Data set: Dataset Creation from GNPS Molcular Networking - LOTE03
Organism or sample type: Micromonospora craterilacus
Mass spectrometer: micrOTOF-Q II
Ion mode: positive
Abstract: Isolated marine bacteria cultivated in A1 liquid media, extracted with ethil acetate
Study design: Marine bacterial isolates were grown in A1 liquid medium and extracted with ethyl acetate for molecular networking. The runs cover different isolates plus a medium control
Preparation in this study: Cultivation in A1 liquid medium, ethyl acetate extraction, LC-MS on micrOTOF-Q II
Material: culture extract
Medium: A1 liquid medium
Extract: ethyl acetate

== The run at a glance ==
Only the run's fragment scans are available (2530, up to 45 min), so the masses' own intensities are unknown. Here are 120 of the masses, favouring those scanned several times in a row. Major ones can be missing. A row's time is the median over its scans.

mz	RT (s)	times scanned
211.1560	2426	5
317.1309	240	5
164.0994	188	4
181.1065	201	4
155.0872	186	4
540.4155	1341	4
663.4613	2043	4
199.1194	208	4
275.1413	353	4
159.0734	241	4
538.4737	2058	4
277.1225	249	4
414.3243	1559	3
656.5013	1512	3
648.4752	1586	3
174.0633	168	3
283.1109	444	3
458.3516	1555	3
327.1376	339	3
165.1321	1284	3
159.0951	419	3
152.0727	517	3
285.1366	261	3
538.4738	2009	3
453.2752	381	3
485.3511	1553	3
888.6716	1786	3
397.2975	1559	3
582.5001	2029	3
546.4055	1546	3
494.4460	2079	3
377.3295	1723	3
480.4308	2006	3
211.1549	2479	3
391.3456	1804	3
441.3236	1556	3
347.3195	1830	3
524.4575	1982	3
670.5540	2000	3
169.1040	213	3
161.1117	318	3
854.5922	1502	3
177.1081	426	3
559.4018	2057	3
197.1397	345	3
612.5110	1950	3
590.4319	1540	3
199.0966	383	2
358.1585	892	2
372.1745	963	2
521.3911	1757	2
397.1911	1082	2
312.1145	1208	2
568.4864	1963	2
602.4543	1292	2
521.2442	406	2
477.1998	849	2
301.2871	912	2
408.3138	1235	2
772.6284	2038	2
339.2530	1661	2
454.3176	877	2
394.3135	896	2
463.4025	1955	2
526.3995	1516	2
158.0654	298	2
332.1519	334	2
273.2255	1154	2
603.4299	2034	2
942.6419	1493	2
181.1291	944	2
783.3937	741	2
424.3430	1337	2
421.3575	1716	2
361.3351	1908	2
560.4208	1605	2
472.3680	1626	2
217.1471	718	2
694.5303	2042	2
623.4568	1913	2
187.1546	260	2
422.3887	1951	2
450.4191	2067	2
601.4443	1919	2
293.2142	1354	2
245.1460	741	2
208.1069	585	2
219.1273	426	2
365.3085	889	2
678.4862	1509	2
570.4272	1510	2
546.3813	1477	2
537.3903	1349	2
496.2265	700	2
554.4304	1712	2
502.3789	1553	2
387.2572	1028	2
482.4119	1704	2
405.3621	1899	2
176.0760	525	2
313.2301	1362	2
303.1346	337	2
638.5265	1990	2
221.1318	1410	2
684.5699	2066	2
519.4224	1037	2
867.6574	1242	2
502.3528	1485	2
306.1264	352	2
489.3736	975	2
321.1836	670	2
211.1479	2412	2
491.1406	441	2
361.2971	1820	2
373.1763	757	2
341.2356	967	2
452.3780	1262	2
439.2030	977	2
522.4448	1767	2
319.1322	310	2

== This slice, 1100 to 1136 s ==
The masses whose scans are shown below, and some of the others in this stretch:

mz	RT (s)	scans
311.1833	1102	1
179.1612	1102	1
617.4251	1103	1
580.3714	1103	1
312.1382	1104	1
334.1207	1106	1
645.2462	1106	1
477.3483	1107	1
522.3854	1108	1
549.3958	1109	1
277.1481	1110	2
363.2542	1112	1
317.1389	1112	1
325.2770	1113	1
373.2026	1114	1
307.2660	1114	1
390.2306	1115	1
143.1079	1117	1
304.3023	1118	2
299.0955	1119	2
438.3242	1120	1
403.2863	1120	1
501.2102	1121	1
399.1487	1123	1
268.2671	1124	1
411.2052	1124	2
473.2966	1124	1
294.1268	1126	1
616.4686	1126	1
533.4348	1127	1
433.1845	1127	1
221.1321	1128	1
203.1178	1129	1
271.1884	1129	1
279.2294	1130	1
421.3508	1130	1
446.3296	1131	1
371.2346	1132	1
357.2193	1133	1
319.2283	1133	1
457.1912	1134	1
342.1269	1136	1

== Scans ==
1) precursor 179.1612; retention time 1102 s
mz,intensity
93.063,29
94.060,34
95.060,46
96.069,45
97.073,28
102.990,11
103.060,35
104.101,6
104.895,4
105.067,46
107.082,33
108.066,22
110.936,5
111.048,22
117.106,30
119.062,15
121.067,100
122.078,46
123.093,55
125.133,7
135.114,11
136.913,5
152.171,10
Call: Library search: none. Formula: undetermined.

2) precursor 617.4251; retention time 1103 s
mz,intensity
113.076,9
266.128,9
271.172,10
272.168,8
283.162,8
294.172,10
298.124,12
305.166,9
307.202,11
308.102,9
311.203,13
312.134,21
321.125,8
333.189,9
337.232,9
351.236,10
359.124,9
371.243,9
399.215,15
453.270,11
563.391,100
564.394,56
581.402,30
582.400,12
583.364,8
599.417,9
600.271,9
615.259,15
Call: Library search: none. Formula: undetermined. Neutral losses: 2 H2O to 581.402, 3 H2O to 563.391.

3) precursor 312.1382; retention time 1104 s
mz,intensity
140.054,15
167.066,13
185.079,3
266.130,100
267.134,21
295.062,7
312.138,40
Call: C17H18N3O3+; most likely C17H17N3O3 as [M+H]+. No structure assigned. This scan alone may not settle the call. Estimated probability 0.86.
Assigned peaks: 312.138 C17H18N3O3+ (precursor) | 266.130 C16H16N3O+
Structure candidates for C17H17N3O3 [M+H]+, most likely first: CC(C)C(NC(=O)c1cc2c(cn1)[nH]c1ccccc12)C(=O)O, p=38% | not listed, p=62%

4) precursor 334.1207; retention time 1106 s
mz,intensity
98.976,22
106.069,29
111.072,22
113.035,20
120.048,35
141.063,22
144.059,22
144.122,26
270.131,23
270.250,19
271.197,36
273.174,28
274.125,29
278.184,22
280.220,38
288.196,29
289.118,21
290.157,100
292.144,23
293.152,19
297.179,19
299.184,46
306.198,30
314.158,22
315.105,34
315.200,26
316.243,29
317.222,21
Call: Appears at about the same time as scan 3, and the two masses fit one molecule, C17H17N3O3, as [M+H]+ there and [M+Na]+ here. That would make the ion C17H17N3NaO3+.

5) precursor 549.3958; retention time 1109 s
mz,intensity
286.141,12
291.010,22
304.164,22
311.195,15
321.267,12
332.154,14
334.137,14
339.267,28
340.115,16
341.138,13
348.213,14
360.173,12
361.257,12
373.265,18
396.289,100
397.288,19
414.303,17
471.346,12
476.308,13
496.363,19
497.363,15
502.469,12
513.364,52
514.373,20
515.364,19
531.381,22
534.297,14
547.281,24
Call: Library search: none. Formula: undetermined. Neutral losses: H2O to 531.381, C6H6 to 471.346.

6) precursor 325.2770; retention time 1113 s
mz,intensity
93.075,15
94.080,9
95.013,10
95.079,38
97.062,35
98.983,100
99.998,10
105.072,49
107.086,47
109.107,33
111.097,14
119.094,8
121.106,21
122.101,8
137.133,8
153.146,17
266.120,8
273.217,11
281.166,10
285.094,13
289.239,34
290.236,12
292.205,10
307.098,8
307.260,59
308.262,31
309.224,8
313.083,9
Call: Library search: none. Formula: undetermined. Fragments with one fitting formula: 137.133 C10H17+, 107.086 C8H11+.

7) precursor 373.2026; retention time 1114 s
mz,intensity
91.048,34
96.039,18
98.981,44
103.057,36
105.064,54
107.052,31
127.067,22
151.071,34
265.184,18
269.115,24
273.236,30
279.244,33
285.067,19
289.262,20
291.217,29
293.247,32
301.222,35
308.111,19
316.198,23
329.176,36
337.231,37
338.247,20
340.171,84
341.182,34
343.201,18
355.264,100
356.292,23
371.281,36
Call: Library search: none. Formula: undetermined. Neutral losses: SO3 to 293.247. Fragments with one fitting formula: 105.064 C3H9N2O2+.

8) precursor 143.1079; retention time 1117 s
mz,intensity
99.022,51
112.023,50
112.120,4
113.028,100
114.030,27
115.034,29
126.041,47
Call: Tentative composition C8H15O2+. Some main peaks are unassigned, so the spectrum may be mixed.

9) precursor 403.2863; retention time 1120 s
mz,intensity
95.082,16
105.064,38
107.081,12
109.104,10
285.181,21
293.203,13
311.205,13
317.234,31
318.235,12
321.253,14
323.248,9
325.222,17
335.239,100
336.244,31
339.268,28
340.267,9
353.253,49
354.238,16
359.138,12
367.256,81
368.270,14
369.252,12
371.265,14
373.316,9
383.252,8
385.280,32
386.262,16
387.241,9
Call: Tentative composition C25H39O4+. Some main peaks are unassigned, so the spectrum may be mixed.

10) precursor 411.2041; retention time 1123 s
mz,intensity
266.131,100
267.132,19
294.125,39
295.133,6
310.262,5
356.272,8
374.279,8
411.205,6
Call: Likely CC(C)C(NC(=O)C(NC(=O)c1cc2c(cn1)[nH]c1ccccc12)C(C)C)C(=O)O or a close isomer (C22H26N4O4, [M+H]+). Estimated probability 0.73. Class: Carboxylic acids and derivatives.
Assigned peaks: 411.205 C22H27N4O4+ (precursor) | 295.133 C19H19O3+ | 294.125 C17H16N3O2+ | 266.131 C16H16N3O+

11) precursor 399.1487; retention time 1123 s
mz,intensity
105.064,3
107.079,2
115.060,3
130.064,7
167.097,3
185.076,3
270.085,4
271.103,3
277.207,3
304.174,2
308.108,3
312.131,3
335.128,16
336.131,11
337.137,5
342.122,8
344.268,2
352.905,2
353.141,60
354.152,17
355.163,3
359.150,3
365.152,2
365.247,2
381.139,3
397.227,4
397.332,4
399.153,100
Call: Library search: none. Candidate ion formulas, none certain: C20H23N4O3S+, score 0.13. Neutral losses: CH2O2 to 353.141. Fragments with one fitting formula: 105.064 C3H9N2O2+.

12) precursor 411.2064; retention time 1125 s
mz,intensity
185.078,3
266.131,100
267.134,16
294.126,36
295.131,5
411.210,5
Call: Likely CC(C)C(NC(=O)C(NC(=O)c1cc2c(cn1)[nH]c1ccccc12)C(C)C)C(=O)O or a close isomer (C22H26N4O4, [M+H]+). Estimated probability 0.74. Class: Carboxylic acids and derivatives.
Assigned peaks: 294.126 C17H16N3O2+ | 266.131 C16H16N3O+

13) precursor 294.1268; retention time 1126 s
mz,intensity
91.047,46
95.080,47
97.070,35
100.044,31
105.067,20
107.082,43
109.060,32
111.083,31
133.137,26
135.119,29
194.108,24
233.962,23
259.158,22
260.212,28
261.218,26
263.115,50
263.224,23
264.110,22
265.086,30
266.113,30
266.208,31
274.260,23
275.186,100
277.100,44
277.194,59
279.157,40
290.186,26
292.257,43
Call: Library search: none. Formula: undetermined. Neutral losses: NH3 to 277.100, C8H13NO5 to 91.047.

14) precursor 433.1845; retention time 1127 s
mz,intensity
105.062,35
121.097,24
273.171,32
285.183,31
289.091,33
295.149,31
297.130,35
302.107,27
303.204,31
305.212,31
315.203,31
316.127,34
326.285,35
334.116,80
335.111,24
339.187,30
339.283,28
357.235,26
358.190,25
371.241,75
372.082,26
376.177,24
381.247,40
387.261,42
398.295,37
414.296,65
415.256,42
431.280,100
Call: Comes out with scan 10, and together they fit one molecule, C22H26N4O4, as [M+H]+ there and [M+Na]+ here. That would make the ion C22H26N4NaO4+.

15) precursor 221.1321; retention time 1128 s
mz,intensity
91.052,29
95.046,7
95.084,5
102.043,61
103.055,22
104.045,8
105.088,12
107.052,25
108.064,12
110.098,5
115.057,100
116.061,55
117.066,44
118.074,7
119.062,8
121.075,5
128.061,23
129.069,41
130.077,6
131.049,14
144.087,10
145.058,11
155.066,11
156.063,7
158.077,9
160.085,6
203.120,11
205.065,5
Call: Tentative composition C12H17N2O2+. Another ion of the same compound would help confirm this. Estimated probability 0.60.
Assigned peaks: 203.120 C12H15N2O+ | 131.049 C9H7O+ | 129.069 C10H9+ | 121.075 C7H9N2+ | 119.062 C7H7N2+ | 117.066 C4H9N2O2+ | 110.098 C7H12N+ | 103.055 C8H7+ | 95.084 C7H11+ | 91.052 C2H7N2O2+

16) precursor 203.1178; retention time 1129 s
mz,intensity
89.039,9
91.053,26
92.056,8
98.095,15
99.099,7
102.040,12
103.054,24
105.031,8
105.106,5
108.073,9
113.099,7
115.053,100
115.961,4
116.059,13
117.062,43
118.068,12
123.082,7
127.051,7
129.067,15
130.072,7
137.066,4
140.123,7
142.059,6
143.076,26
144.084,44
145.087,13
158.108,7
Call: C12H15N2O+; most likely C12H14N2O as [M+H]+. No structure assigned. Some main peaks are unassigned, so the spectrum may be mixed.

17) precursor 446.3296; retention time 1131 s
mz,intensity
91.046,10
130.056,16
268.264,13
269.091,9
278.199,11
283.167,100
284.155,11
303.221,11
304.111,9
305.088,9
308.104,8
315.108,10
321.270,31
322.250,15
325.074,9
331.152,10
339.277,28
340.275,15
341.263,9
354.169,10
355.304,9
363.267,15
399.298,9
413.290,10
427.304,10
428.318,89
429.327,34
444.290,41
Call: Tentative composition C27H44NO4+. Estimated probability 0.74.
Assigned peaks: 428.318 C27H42NO3+ | 363.267 C26H35O+ | 355.304 C25H39O+ | 268.264 C17H34NO+

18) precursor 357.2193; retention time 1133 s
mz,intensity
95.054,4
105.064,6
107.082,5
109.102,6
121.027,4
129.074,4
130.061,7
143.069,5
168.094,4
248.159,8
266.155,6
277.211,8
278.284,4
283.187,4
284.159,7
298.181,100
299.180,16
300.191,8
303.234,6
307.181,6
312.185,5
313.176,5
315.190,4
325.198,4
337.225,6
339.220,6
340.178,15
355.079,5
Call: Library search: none. Formula: undetermined. Fragments with one fitting formula: 109.102 C8H13+, 105.064 C3H9N2O2+.

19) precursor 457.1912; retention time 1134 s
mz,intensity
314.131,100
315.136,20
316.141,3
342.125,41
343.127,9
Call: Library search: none. Candidate ion formulas, none certain: C23H29N4O4S+, score 0.14.

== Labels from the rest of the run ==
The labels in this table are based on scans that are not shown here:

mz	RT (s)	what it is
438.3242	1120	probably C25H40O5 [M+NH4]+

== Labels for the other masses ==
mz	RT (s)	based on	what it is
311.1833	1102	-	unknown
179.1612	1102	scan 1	unknown
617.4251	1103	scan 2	unknown
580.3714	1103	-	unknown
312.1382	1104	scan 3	probably C17H17N3O3 [M+H]+
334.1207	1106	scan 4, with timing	probably [M+Na]+ of the molecule that gives 312.1382 (C17H17N3O3)
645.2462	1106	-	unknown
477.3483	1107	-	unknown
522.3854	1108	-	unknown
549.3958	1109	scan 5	unknown
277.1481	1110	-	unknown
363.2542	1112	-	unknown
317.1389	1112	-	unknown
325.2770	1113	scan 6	unknown
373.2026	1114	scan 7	unknown
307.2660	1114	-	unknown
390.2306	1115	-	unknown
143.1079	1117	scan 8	tentatively C8H15O2+ (the spectrum may be mixed)
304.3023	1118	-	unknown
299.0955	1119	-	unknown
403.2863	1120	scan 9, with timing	probably [M+H-H2O]+ of the molecule that gives 438.3242 (C25H40O5)
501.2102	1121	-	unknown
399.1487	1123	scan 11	unknown
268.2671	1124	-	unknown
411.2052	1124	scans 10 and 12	likely CC(C)C(NC(=O)C(NC(=O)c1cc2c(cn1)[nH]c1ccccc12)C(C)C)C(=O)O or an isomer, C22H26N4O4 [M+H]+
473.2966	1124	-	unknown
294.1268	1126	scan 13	unknown
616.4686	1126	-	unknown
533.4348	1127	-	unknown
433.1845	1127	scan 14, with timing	probably [M+Na]+ of the molecule that gives 411.2052 (C22H26N4O4)
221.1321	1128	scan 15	tentatively C12H17N2O2+
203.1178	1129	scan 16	probably C12H14N2O [M+H]+ (the spectrum may be mixed)
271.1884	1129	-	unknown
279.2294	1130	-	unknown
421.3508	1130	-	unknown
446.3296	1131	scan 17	tentatively C27H44NO4+
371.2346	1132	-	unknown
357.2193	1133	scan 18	unknown
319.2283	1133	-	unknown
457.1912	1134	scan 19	unknown
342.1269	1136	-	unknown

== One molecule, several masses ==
- At 1104 s, 2 masses probably come from one molecule, C17H17N3O3: 312.1382 [M+H]+ and 334.1207 [M+Na]+.
- At 1120 s, 2 masses probably come from one molecule, C25H40O5: 438.3242 [M+NH4]+ and 403.2863 [M+H-H2O]+.
- At 1124 s, 2 masses probably come from one molecule, likely CC(C)C(NC(=O)C(NC(=O)c1cc2c(cn1)[nH]c1ccccc12)C(C)C)C(=O)O or an isomer (C22H26N4O4): 411.2052 [M+H]+ and 433.1845 [M+Na]+.